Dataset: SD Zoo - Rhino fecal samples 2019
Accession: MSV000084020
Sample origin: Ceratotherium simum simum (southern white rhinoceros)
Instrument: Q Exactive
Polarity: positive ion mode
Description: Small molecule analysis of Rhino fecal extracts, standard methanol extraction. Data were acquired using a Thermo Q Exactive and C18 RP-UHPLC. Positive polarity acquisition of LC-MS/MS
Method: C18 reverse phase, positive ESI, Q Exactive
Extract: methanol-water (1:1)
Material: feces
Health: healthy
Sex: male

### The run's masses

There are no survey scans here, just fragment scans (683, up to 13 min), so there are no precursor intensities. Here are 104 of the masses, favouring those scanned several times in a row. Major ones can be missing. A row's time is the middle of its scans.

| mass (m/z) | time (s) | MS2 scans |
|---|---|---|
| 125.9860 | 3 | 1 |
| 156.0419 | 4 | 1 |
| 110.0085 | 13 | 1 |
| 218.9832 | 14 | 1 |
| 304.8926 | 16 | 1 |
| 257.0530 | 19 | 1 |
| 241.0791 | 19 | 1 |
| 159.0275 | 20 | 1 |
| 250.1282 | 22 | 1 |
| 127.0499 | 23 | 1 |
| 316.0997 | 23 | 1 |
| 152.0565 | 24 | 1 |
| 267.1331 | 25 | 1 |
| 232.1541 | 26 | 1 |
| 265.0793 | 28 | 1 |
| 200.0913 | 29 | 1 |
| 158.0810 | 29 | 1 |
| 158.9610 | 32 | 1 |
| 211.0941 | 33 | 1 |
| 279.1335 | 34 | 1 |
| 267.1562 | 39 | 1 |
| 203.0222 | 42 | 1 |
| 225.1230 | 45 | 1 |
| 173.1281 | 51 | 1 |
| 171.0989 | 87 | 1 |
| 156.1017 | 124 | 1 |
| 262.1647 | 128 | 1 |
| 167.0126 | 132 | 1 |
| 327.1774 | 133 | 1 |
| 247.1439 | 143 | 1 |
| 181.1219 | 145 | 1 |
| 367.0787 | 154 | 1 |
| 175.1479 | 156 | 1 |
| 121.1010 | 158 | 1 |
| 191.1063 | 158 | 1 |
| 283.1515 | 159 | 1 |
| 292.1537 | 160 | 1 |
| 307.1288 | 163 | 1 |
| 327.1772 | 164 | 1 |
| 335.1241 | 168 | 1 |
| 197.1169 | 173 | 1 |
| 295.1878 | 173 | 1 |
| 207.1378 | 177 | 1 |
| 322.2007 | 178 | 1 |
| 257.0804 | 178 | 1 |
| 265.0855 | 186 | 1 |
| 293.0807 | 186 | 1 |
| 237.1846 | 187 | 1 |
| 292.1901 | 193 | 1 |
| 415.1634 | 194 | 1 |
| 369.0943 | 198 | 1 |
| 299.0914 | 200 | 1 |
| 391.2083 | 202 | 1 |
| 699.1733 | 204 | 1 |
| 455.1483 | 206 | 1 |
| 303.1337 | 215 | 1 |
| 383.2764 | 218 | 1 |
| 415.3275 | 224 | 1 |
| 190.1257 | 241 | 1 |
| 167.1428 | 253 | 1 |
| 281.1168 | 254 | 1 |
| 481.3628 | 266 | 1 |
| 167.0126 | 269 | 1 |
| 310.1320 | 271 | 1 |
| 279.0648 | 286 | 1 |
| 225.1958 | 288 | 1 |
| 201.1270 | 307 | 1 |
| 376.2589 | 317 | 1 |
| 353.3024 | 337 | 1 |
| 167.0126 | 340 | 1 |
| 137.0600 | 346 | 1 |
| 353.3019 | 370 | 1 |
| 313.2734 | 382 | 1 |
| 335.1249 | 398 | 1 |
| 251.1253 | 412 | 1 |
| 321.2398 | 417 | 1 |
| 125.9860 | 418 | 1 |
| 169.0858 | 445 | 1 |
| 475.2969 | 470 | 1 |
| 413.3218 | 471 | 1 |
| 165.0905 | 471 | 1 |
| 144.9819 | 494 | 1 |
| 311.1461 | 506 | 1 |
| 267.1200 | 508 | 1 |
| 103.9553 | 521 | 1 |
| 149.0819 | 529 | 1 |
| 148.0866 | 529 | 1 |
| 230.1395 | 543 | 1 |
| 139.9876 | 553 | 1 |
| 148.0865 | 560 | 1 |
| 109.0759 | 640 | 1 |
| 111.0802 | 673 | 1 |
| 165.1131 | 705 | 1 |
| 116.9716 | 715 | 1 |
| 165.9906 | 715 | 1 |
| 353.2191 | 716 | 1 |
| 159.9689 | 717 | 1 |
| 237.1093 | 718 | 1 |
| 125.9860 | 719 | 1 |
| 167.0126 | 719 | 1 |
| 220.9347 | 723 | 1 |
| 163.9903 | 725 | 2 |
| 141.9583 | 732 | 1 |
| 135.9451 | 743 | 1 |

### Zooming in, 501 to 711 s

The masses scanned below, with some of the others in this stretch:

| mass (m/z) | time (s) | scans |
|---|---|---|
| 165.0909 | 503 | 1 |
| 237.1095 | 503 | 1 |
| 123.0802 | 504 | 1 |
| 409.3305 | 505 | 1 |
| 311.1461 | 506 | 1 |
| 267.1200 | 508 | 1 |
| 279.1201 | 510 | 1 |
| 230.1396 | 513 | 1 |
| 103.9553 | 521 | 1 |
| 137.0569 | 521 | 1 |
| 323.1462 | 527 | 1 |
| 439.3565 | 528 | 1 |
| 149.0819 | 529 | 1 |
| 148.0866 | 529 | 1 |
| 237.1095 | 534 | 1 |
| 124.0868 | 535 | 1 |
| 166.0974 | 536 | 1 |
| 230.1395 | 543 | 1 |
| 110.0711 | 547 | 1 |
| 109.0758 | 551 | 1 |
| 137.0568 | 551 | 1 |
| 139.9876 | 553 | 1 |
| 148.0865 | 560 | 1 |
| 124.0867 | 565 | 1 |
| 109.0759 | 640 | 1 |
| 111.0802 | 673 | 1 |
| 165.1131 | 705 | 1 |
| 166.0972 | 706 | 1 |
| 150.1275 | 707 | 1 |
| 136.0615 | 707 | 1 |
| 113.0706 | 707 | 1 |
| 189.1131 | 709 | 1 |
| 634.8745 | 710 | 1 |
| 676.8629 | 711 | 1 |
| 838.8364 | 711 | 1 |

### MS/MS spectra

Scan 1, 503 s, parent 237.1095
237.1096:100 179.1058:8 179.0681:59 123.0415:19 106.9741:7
The ion is C11H18NaO4+. Confidence 0.98.
Peak assignments:
106.9741: C3NaO3+ loss of C8H18O
123.0415: C5H8NaO2+ loss of C6H10O2
179.0681: C8H12NaO3+ loss of C3H6O
179.1058: C11H15O2+
237.1096: C11H18NaO4+ precursor

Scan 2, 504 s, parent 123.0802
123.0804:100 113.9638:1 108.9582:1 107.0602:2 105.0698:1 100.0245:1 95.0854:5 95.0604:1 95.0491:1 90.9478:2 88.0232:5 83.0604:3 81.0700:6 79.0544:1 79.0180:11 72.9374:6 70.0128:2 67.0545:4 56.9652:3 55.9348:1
C8H11O+; most likely C8H10O as [M+H]+. No structure assigned. Confidence 0.98.
Peak assignments:
67.0545: C5H7+ loss of C3H4O
79.0180: C5H3O+ loss of C3H8
79.0544: C6H7+ loss of C2H4O
81.0700: C6H9+ loss of C2H2O
95.0491: C6H7O+ loss of C2H4
95.0854: C7H11+ loss of CO
105.0698: C8H9+ loss of H2O
123.0804: C8H11O+ precursor

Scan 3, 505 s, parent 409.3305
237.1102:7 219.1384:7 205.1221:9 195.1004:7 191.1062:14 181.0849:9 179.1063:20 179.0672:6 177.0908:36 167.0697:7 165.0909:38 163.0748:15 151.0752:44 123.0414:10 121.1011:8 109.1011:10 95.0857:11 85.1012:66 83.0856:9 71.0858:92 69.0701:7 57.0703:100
Small ions: 165.0909 C10H13O2+, 151.0752 C9H11O2+, 121.1011 C9H13+, 109.1011 C8H13+, 95.0857 C7H11+, 85.1012 C6H13+, 83.0856 C6H11+, 71.0858 C5H11+, 69.0701 C5H9+. No confident formula. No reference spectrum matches.

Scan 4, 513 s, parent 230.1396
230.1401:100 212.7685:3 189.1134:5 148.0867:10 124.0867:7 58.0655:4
The ion is C12H16N5+. Confidence 0.95.
Peak assignments:
58.0655: C3H8N+ loss of C9H8N4
124.0867: C6H10N3+ loss of C6H6N2
148.0867: C8H10N3+ loss of C4H6N2
189.1134: C10H13N4+ loss of C2H3N
230.1401: C12H16N5+ precursor

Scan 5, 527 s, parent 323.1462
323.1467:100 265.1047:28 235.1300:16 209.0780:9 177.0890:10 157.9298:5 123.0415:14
C15H24NaO6+; most likely C15H24O6 as [M+Na]+. No structure assigned. Confidence 0.98.
Peak assignments:
123.0415: C5H8NaO2+
177.0890: C9H14NaO2+ loss of C6H10O4
209.0780: C9H14NaO4+ loss of C6H10O2
235.1300: C12H20NaO3+ loss of C3H4O3
265.1047: C12H18NaO5+ loss of C3H6O
323.1467: C15H24NaO6+ precursor

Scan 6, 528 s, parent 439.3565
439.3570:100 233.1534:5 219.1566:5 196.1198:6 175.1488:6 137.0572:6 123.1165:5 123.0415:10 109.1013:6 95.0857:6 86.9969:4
Tentative composition C30H47O2+. This scan alone may not settle the call.

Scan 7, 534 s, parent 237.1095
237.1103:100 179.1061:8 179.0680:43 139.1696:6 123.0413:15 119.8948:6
The ion is C11H18NaO4+. Confidence 0.98.
Peak assignments:
123.0413: C5H8NaO2+ loss of C6H10O2
179.0680: C8H12NaO3+ loss of C3H6O
179.1061: C11H15O2+
237.1103: C11H18NaO4+ precursor

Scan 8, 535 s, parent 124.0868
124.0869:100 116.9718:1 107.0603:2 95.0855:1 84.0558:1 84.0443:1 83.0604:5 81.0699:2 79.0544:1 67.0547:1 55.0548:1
The ion is C6H10N3+. Confidence 1.00.
Peak assignments:
55.0548: C4H7+ loss of C2H3N3
67.0547: C5H7+ loss of CH3N3
83.0604: C4H7N2+ loss of C2H3N
84.0558: C3H6N3+ loss of C3H4
107.0603: C6H7N2+ loss of NH3
124.0869: C6H10N3+ precursor

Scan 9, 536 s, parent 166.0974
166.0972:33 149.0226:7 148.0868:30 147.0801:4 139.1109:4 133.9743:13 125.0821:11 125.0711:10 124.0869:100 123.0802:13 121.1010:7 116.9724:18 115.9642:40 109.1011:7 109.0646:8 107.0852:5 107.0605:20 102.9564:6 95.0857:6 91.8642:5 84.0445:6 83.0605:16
C8H12N3O+; most likely C8H11N3O as [M+H]+. No structure assigned. Confidence 0.93.
Peak assignments:
83.0605: C4H7N2+ loss of C4H5NO
84.0445: C4H6NO+ loss of C4H6N2
95.0857: C7H11+ loss of CHN3O
107.0605: C6H7N2+ loss of C2H5NO
109.0646: C7H9O+ loss of CH3N3
124.0869: C6H10N3+ loss of C2H2O
125.0711: C6H9N2O+ loss of C2H3N
148.0868: C8H10N3+ loss of H2O
166.0972: C8H12N3O+ precursor

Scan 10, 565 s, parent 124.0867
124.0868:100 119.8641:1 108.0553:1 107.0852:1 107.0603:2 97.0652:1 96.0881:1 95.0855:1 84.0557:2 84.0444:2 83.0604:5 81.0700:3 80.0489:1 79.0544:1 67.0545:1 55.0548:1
The ion is C6H10N3+. Confidence 1.00.
Peak assignments:
55.0548: C4H7+ loss of C2H3N3
67.0545: C5H7+ loss of CH3N3
80.0489: C5H6N+ loss of CH4N2
83.0604: C4H7N2+ loss of C2H3N
84.0557: C3H6N3+ loss of C3H4
107.0603: C6H7N2+ loss of NH3
108.0553: C5H6N3+ loss of CH4
124.0868: C6H10N3+ precursor

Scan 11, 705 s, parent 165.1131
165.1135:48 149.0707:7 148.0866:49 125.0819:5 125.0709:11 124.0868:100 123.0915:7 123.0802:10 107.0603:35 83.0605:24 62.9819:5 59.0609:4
The ion is C8H13N4+. Confidence 1.00.
Peak assignments:
59.0609: C2H7N2+ loss of C6H6N2
83.0605: C4H7N2+ loss of C4H6N2
107.0603: C6H7N2+ loss of C2H6N2
123.0915: C7H11N2+ loss of CH2N2
124.0868: C6H10N3+ loss of C2H3N
125.0819: C5H9N4+ loss of C3H4
148.0866: C8H10N3+ loss of NH3
165.1135: C8H13N4+ precursor

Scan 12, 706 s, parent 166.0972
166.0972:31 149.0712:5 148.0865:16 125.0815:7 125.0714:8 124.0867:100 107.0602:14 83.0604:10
C8H12N3O+; most likely C8H11N3O as [M+H]+. No structure assigned. Confidence 0.88.
Chance of each structure for C8H11N3O [M+H]+:
N-(2,5-dimethylpyrimidin-4-yl)acetamide, CC(=O)Nc1nc(C)ncc1C (in silico) (0.09)
CC(=O)Nc1cnc(C)nc1C (in silico) (0.04)
CC(=O)Nc1nc(C)cnc1C (in silico) (0.04)
something else (0.83)
Peak assignments:
83.0604: C4H7N2+ loss of C4H5NO
107.0602: C6H7N2+ loss of C2H5NO
124.0867: C6H10N3+ loss of C2H2O
125.0714: C6H9N2O+ loss of C2H3N
148.0865: C8H10N3+ loss of H2O
149.0712: C8H9N2O+ loss of NH3
166.0972: C8H12N3O+ precursor

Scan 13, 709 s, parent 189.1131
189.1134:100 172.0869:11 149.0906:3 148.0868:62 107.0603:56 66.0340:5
The ion is C10H13N4+. Confidence 0.99.
Peak assignments:
66.0340: C4H4N+ loss of C6H9N3
107.0603: C6H7N2+ loss of C4H6N2
148.0868: C8H10N3+ loss of C2H3N
172.0869: C10H10N3+ loss of NH3
189.1134: C10H13N4+ precursor

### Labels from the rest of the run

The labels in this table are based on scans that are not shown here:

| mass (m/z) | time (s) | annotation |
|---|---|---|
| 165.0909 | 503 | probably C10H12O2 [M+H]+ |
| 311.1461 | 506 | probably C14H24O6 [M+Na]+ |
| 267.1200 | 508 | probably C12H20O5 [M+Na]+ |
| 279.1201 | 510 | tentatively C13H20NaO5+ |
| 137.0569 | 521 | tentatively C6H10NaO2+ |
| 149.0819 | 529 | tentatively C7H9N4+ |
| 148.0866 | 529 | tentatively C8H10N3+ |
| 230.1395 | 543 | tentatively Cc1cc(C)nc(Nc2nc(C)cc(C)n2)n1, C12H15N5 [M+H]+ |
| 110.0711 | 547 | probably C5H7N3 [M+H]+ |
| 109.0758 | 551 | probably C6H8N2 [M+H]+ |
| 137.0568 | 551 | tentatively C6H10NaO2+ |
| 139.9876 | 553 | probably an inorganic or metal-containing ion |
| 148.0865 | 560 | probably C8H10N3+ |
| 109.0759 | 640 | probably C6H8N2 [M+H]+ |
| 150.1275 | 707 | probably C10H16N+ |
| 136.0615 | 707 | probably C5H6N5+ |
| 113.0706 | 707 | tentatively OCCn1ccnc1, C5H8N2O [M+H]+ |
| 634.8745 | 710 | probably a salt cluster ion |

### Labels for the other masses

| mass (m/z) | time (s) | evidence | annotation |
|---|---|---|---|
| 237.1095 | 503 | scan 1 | C11H18NaO4+ |
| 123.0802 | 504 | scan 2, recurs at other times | probably C8H10O [M+H]+ (perhaps background, or a peak's tail) |
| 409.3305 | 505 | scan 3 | no label |
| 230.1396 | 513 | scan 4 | C12H16N5+ |
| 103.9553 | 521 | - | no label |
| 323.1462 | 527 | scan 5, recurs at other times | probably C15H24O6 [M+Na]+ (perhaps background, or a peak's tail) |
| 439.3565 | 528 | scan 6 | tentatively C30H47O2+ |
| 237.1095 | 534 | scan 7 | C11H18NaO4+ |
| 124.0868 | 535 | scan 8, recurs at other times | C6H10N3+ (perhaps background, or a peak's tail) |
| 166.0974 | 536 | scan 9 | probably C8H11N3O [M+H]+ |
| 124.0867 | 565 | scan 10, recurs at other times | C6H10N3+ (perhaps background, or a peak's tail) |
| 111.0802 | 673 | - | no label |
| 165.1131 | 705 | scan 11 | C8H13N4+ |
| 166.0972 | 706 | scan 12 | probably C8H11N3O [M+H]+ |
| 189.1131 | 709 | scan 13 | C10H13N4+ |
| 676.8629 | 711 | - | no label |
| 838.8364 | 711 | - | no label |